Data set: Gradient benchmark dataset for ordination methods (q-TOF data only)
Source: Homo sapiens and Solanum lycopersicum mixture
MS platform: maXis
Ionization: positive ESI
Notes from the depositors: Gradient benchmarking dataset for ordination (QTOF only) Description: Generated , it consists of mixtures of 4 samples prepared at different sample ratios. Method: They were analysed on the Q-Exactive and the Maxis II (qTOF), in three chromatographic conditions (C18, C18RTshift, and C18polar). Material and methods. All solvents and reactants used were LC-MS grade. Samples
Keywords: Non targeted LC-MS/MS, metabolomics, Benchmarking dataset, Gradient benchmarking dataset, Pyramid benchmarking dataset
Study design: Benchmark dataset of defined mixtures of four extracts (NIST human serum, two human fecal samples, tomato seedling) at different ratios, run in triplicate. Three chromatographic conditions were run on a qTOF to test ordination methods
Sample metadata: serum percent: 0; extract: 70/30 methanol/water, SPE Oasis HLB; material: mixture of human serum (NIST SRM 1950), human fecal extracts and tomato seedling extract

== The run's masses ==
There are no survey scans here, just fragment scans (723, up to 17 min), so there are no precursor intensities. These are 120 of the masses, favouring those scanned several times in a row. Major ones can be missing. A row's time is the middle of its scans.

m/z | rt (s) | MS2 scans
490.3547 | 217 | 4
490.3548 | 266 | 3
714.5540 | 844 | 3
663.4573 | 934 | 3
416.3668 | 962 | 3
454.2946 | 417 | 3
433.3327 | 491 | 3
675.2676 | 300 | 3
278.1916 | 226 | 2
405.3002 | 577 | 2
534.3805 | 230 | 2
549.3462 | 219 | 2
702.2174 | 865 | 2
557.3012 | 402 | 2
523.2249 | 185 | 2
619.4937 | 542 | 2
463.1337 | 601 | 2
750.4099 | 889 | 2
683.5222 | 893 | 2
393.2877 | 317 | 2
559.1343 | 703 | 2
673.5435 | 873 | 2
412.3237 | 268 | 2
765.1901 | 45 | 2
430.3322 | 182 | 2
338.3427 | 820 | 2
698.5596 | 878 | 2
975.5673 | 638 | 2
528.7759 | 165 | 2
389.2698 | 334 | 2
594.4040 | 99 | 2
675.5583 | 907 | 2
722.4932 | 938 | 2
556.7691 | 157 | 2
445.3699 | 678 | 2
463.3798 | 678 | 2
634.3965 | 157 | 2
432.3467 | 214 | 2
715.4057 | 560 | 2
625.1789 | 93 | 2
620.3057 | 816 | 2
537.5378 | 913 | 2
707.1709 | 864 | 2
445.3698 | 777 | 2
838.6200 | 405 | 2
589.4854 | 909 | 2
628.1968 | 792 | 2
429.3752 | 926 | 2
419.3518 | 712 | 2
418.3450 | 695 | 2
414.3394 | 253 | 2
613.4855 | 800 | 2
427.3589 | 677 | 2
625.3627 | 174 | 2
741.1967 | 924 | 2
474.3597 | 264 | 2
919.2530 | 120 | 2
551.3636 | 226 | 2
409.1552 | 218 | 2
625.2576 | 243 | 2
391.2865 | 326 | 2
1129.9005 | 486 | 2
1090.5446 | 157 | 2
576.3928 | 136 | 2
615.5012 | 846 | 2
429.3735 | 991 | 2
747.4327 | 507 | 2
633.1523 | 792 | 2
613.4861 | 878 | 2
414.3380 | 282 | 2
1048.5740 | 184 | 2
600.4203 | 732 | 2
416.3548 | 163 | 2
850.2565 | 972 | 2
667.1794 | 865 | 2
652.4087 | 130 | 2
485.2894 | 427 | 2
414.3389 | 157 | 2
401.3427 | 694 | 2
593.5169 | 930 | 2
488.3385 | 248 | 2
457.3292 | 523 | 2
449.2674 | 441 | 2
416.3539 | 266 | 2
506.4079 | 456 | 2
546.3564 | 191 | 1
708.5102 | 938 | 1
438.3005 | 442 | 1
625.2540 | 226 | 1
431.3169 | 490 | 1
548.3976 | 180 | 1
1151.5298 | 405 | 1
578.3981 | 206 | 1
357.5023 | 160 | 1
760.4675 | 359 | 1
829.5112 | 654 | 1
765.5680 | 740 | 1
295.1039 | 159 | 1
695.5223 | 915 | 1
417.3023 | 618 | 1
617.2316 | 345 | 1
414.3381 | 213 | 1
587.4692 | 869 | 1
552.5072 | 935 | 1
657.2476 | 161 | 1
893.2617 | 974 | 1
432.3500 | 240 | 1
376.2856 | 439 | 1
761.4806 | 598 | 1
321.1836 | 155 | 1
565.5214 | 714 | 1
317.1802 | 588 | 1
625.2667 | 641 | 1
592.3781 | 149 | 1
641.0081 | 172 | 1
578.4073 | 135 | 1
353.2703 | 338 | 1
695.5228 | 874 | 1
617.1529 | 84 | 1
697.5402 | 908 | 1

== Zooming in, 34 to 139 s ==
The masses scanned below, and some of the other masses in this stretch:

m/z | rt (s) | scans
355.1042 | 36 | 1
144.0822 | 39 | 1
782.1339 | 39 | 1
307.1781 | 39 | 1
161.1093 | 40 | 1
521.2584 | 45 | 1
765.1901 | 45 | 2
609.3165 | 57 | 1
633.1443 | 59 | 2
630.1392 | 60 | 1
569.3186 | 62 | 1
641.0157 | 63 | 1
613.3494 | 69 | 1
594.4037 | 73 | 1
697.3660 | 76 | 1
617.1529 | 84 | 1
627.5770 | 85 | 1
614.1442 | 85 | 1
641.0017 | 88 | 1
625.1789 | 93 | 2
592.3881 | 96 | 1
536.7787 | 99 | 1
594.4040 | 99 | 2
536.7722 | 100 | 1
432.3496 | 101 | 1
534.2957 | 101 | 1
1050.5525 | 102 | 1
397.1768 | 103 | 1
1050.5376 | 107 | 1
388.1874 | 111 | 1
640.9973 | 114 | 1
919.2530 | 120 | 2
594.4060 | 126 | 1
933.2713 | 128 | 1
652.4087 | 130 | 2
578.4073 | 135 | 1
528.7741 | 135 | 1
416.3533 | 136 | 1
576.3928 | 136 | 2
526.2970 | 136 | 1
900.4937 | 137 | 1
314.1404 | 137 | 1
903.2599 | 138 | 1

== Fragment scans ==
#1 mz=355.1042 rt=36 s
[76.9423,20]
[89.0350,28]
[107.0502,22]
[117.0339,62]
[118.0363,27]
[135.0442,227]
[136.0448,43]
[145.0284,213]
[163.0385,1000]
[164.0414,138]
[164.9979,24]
Ion C16H19O9+, likely [M+H]+ of C16H18O9; structure open. A better scan would help confirm this.
Ranked candidates for C16H18O9 [M+H]+:
- Chlorogenic Acid, O=C(C=Cc1ccc(O)c(O)c1)OC1CC(O)(C(=O)O)CC(O)C1O (9%)
- O=COC1(O)CC(O)C(O)C(OC(=O)C=Cc2ccc(O)c(O)c2)C1 (5%)
- other (86%)
Peaks:
- 117.0339 C8H5O+
- 135.0442 C8H7O2+
- 145.0284 C9H5O2+
- 163.0385 C9H7O3+

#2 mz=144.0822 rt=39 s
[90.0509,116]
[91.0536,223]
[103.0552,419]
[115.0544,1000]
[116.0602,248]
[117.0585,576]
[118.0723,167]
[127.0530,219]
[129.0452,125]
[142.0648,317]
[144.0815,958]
Mass differences fit 3 H2O to 90.0509. Small ions: 142.0648 C10H8N+, 115.0544 C9H7+. No formula scored well. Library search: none.

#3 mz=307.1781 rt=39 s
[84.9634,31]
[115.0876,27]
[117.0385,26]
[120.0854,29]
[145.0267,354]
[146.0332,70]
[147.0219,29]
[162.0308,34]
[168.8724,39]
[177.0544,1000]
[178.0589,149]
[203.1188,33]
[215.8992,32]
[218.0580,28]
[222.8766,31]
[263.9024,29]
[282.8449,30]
[M+H]+ of C15H22N4O3; a weak lead is Feruloyl agmatine, COc1cc(C=CC(=O)NCCCCNC(=N)N)ccc1O or something close to it. A better scan would help confirm this.
Ranked candidates for C15H22N4O3 [M+H]+:
- Feruloyl agmatine, COc1cc(C=CC(=O)NCCCCNC(=N)N)ccc1O (41%)
- COc1cc(C=CC(=O)NC(N)=NCCCCN)ccc1O (3%)
- other (56%)
Peaks:
- 177.0544 C10H9O3+

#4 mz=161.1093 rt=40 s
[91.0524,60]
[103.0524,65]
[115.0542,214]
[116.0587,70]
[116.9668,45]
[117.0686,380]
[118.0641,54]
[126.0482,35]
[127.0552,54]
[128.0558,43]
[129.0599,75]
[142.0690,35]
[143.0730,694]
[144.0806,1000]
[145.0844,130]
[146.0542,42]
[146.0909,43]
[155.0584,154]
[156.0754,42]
No formula scored well. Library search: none.

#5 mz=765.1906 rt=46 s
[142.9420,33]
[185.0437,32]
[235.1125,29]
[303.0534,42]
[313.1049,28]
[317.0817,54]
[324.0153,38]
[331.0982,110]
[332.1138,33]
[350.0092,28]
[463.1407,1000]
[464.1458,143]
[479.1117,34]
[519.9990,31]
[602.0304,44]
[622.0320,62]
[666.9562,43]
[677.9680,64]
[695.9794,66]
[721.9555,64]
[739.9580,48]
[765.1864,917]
Ion C32H38NaO20+, likely [M+Na]+ of C32H38O20; structure open. A better scan would help confirm this.
Ranked candidates for C32H38O20 [M+Na]+:
- Helicianeoide B, CC1OC(Oc2c(-c3ccc(O)c(O)c3)oc3cc(O)cc(O)c3c2=O)C(OC2OC(COC3OCC(O)C(O)C3O)C(O)C(O)C2O)C(O)C1O (14%)
- CC1OC(OCC2OC(Oc3c(-c4ccc(O)c(O)c4)oc4cc(O)cc(O)c4c3=O)C(OC3OCC(O)(CO)C3O)C(O)C2O)C(O)C(O)C1O (11%)
- quercetin 3-(2G-xylosylrutinoside), CC1OC(OCC2OC(Oc3c(-c4ccc(O)c(O)c4)oc4cc(O)cc(O)c4c3=O)C(OC3OCC(O)C(O)C3O)C(O)C2O)C(O)C(O)C1O (5%)
- CC1OC(OCC2OC(Oc3c(-c4ccc(O)c(O)c4)oc4cc(O)cc(O)c4c3=O)C(O)C(OC3OCC(O)C(O)C3O)C2O)C(O)C(O)C1O (4%)
- camellianoside, CC1OC(OCC2OC(Oc3c(-c4ccc(O)c(O)c4)oc4cc(O)cc(O)c4c3=O)C(O)C(O)C2O)C(O)C(OC2OCC(O)C(O)C2O)C1O (3%)
- other (63%)
Peaks:
- 317.0817 C20H13O4+
- 331.0982 C21H15O4+
- 765.1864 precursor

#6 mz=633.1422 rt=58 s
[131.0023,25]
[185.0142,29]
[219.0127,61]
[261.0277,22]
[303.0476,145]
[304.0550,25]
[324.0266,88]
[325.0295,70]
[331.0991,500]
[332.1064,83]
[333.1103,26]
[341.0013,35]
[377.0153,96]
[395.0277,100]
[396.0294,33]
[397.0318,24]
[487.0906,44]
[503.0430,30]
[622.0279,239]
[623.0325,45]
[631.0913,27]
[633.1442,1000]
[M+Na]+ of C27H30O16; a weak lead is RUTIN, CC1OC(OCC2OC(Oc3c(-c4ccc(O)c(O)c4)oc4cc(O)cc(O)c4c3=O)C(O)C(O)C2O)C(O)C(O)C1O or something close to it. Class: Flavonoids.
Peaks:
- 219.0127 C7H7O8+
- 303.0476 C13H12NaO7+
- 331.0991 C12H20NaO9+
- 377.0153 C16H9O11+
- 503.0430 C20H16NaO14+
- 633.1442 precursor

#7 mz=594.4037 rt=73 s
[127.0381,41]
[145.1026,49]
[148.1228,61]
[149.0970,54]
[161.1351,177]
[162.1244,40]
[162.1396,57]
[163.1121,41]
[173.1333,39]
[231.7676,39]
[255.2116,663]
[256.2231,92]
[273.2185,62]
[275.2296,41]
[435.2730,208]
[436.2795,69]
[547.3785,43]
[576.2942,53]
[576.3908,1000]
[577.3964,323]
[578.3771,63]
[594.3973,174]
Tentative composition C33H56NO8+. A better scan would help confirm this.
Peaks:
- 127.0381 C6H7O3+
- 149.0970 C10H13O+
- 163.1121 C11H15O+
- 255.2116 C19H27+
- 435.2730 C25H39O6+
- 576.3908 C33H54NO7+ loss of H2O
- 594.3973 precursor

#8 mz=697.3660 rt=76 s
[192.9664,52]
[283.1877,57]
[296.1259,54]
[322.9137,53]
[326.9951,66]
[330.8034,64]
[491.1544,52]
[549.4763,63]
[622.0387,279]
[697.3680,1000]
Tentative composition C37H51N4O9+. The selected precursor is its M+2 isotope peak.

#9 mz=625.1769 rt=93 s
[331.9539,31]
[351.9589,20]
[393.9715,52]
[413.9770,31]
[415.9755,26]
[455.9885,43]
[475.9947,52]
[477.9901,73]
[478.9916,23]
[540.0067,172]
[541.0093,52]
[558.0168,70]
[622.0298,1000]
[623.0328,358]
The ion is C28H33O16+. Much of the strong signal is not assigned to this ion.

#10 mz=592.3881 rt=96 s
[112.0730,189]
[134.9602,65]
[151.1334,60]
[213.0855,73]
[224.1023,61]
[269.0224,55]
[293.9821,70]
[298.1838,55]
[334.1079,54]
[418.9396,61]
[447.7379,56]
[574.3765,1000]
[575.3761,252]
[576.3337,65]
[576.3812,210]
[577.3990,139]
Tentative composition C33H54NO8+. A better scan would help confirm this.
Peaks:
- 574.3765 C33H52NO7+ loss of H2O

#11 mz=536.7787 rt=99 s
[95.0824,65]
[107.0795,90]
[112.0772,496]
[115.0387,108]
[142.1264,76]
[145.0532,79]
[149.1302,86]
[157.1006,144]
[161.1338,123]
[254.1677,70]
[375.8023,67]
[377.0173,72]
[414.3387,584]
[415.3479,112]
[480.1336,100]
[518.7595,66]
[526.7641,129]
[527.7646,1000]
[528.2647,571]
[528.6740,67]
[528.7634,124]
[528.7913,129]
Small ions: 157.1006 C12H13+, 115.0387 C5H7O3+. No formula scored well. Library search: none.

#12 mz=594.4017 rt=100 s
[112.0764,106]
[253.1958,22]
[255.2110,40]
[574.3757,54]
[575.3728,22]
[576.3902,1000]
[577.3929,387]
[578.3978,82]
Tentative composition C33H56NO8+. Class: Steroids and steroid derivatives.
Peaks:
- 112.0764 C6H10NO+
- 576.3902 C33H54NO7+ loss of H2O

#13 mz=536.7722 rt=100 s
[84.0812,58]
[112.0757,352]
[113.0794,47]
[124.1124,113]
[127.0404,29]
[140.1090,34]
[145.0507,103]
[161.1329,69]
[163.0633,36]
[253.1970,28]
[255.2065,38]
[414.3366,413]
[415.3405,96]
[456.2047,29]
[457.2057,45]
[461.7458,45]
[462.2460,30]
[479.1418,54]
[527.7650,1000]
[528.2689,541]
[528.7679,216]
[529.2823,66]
Small ions: 161.1329 C12H17+, 124.1124 C8H14N+, 112.0757 C6H10NO+, 84.0812 C5H10N+. No formula scored well. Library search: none.

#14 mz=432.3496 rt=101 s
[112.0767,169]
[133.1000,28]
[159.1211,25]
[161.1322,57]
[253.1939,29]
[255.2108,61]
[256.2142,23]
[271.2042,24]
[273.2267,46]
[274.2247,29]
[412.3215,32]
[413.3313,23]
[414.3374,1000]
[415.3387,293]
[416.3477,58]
Ion C27H46NO3+, likely [M+H]+ of C27H45NO3; structure open. Class: Steroids and steroid derivatives. A better scan would help confirm this.
Ranked candidates for C27H45NO3 [M+H]+:
- CC1CNC2C(C)C3C(CC4C5CCC6CC(O)CCC6(C)C5CCC43C)OC2(O)C1 (9%)
- CC1CNC2(CC1O)OC1CC3C4CCC5CC(O)CCC5(C)C4CCC3(C)C1C2C (5%)
- Peimine, CC1CCC2N(C1)CC1C3CC4C(CC(O)C5CC(O)CCC54C)C3CCC1C2(C)O (3%)
- other (83%)
Peaks:
- 112.0767 C6H10NO+
- 161.1322 C12H17+
- 255.2108 C19H27+
- 414.3374 C27H44NO2+ loss of H2O

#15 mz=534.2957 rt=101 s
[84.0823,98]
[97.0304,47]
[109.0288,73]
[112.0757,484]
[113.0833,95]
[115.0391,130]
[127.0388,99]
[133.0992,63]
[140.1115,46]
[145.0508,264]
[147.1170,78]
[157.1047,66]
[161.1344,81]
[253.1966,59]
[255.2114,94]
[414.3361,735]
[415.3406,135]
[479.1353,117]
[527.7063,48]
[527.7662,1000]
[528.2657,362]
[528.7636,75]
Small ions: 147.1170 C11H15+, 115.0391 C5H7O3+, 112.0757 C6H10NO+, 109.0288 C6H5O2+. No formula scored well. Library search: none.

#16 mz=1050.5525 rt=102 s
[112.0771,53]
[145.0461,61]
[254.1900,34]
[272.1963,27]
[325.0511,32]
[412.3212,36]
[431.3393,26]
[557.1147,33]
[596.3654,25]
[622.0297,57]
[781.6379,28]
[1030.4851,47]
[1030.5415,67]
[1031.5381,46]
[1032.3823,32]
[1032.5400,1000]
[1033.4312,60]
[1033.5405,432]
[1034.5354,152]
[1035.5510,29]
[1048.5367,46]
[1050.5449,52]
Ion C50H84NO22+, likely [M+H]+ of C50H83NO22; structure open. Class: Steroids and steroid derivatives. A better scan would help confirm this.
Ranked candidates for C50H83NO22 [M+H]+:
- Lycoperoside H, CC1CNC2C(C)C3C(CC4C5CCC6CC(OC7OC(CO)C(OC8OC(CO)C(O)C(OC9OCC(O)C(O)C9O)C8OC8OC(CO)C(O)C(O)C8O)C(O)C7O)CCC6(C)C5CCC43C)OC2(O)C1 (16%)
- CC1CNC2(OC3CC4C5CCC6CC(OC7OC(CO)C(OC8OC(CO)C(O)C(OC9OCC(O)C(O)C9O)C8OC8OC(CO)C(O)C(O)C8O)C(O)C7O)CCC6(C)C5CCC4(C)C3C2C)C(O)C1 (in silico) (13%)
- other (71%)
Peaks:
- 1032.5400 C50H82NO21+ loss of H2O
- 1050.5449 precursor

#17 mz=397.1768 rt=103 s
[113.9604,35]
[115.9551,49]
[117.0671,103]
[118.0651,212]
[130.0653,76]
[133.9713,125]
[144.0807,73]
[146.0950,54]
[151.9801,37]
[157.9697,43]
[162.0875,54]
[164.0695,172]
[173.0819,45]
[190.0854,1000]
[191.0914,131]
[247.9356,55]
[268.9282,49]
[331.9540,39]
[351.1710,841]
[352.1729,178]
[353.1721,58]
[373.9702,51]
The ion is C22H25N2O5+. A better scan would help confirm this.

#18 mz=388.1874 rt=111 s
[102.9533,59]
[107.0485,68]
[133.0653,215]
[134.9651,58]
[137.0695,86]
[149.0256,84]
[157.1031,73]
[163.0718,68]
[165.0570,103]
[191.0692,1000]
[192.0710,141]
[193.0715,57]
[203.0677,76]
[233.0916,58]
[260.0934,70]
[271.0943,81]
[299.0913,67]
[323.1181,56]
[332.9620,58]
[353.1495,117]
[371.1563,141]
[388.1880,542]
Ion C20H26N3O5+, likely [M+H]+ of C20H25N3O5; structure open. A better scan would help confirm this.
Peaks:
- 107.0485 C7H7O+
- 133.0653 C9H9O+
- 163.0718 C5H11N2O4+
- 165.0570 C12H7N+•
- 191.0692 C9H9N3O2+•
- 233.0916 C12H13N2O3+
- 299.0913 C17H15O5+ loss of C3H11N3
- 353.1495 C20H21N2O4+ loss of H2O + NH3
- 388.1880 precursor

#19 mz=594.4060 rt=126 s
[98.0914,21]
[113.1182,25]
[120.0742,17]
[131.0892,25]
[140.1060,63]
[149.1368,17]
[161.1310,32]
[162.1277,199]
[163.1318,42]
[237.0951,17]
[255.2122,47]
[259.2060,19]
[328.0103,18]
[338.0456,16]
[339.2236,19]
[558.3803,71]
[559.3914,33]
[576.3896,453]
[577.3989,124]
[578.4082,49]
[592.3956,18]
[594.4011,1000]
Ion C33H56NO8+, likely [M+H]+ of C33H55NO8; structure open. Class: Steroids and steroid derivatives.
Peaks:
- 162.1277 C11H16N+
- 255.2122 C19H27+
- 259.2060 C18H27O+
- 558.3803 C33H52NO6+ loss of 2 H2O
- 576.3896 C33H54NO7+ loss of H2O
- 577.3989 C33H55NO7+•

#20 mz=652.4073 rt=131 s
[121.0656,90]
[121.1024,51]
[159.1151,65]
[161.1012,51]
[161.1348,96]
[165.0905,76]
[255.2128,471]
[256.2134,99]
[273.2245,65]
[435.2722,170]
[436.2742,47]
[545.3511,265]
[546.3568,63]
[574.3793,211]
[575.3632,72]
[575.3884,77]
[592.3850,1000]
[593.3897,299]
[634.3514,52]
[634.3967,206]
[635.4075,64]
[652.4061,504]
Mass differences fit H2O to 634.3967, C2H4O2 to 592.3850. Small ions: 121.0656 C8H9O+. No formula scored well. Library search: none.

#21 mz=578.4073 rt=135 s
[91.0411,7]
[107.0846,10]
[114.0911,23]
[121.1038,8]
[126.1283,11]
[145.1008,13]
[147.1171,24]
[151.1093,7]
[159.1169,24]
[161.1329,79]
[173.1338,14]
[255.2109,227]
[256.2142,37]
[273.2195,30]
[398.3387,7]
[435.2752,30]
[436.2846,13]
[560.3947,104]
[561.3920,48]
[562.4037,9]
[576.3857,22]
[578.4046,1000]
Likely CC1CCC2(NC1)OC1CC3C4CCC5CC(OC6OC(CO)C(O)C(O)C6O)CCC5(C)C4CCC3(C)C1C2C or a close isomer (C33H55NO7, [M+H]+). Class: Steroids and steroid derivatives.
Peaks:
- 107.0846 C8H11+
- 114.0911 C6H12NO+
- 126.1283 C8H16N+
- 145.1008 C11H13+
- 147.1171 C11H15+
- 159.1169 C12H15+
- 161.1329 C12H17+
- 255.2109 C19H27+
- 435.2752 C25H39O6+
- 560.3947 C33H54NO6+ loss of H2O
- 578.4046 precursor

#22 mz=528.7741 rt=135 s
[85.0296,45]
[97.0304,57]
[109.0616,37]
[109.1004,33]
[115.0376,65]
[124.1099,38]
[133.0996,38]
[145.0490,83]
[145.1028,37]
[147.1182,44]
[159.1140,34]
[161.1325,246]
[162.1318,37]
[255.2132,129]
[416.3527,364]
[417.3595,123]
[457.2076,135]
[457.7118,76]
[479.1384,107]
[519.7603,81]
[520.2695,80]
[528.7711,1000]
Small ions: 161.1325 C12H17+. No formula scored well. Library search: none.

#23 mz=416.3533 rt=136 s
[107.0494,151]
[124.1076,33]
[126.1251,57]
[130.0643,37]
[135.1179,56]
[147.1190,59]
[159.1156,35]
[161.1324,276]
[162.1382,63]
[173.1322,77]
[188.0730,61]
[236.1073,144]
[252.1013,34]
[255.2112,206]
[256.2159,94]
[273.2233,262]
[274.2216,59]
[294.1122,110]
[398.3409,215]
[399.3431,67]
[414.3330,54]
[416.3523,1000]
The ion is C27H46NO2+. A better scan would help confirm this.

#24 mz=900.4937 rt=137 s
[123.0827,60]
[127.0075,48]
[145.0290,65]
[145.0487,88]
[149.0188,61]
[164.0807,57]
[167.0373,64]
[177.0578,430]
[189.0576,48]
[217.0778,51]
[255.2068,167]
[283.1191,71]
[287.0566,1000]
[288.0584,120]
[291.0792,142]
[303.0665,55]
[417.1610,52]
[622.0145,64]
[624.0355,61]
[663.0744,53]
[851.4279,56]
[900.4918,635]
Tentative composition C45H74NO17+. A better scan would help confirm this.
Ranked candidates for C45H73NO17 [M+H]+:
- CC1CC(O)C2C(C)C3C(CC4C5CC=C6CC(OC7OC(CO)C(OC8OC(CO)C(O)C(O)C8OC8OC(CO)C(O)C(O)C8O)C(O)C7O)CCC6(C)C5CCC43C)N2C1 (12%)
- other (88%)
Peaks:
- 145.0290 C9H5O2+
- 177.0578 C13H7N+•
- 283.1191 C14H19O6+
- 287.0566 C15H11O6+
- 303.0665 C19H11O4+
- 417.1610 C15H29O13+
- 900.4918 precursor

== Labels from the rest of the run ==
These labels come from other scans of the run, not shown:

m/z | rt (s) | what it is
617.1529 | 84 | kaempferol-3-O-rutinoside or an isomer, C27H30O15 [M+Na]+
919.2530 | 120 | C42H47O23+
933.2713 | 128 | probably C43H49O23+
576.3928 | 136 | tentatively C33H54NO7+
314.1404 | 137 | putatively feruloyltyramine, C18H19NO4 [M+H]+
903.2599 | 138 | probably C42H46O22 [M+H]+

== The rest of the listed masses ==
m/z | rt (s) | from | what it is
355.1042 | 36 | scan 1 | probably C16H18O9 [M+H]+
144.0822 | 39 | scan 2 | unknown
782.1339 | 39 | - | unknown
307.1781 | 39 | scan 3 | tentatively Feruloyl agmatine or an isomer, C15H22N4O3 [M+H]+
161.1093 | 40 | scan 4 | unknown
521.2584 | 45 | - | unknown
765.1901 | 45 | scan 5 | probably C32H38O20 [M+Na]+
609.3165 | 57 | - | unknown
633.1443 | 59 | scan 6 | tentatively RUTIN or an isomer, C27H30O16 [M+Na]+
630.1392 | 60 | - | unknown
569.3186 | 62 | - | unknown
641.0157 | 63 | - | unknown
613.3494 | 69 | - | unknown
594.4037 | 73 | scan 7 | tentatively C33H56NO8+
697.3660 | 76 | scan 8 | perhaps an isotope peak of C37H51N4O9+
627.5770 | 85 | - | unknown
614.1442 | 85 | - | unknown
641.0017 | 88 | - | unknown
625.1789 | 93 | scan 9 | probably C28H33O16+ (the spectrum may be mixed)
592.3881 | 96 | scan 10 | tentatively C33H54NO8+
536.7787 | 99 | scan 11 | unknown
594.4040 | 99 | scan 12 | tentatively C33H56NO8+
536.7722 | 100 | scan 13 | unknown
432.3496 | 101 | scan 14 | probably C27H45NO3 [M+H]+
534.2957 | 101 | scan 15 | unknown
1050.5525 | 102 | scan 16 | probably C50H83NO22 [M+H]+
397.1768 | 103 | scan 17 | probably C22H25N2O5+
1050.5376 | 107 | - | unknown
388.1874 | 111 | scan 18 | probably C20H25N3O5 [M+H]+
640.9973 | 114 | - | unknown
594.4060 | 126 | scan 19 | probably C33H55NO8 [M+H]+
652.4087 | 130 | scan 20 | unknown
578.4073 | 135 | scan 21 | likely CC1CCC2(NC1)OC1CC3C4CCC5CC(OC6OC(CO)C(O)C(O)C6O)CCC5(C)C4CCC3(C)C1C2C or an isomer, C33H55NO7 [M+H]+
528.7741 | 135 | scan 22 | unknown
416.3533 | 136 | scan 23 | probably C27H46NO2+
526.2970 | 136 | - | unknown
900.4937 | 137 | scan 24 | tentatively C45H74NO17+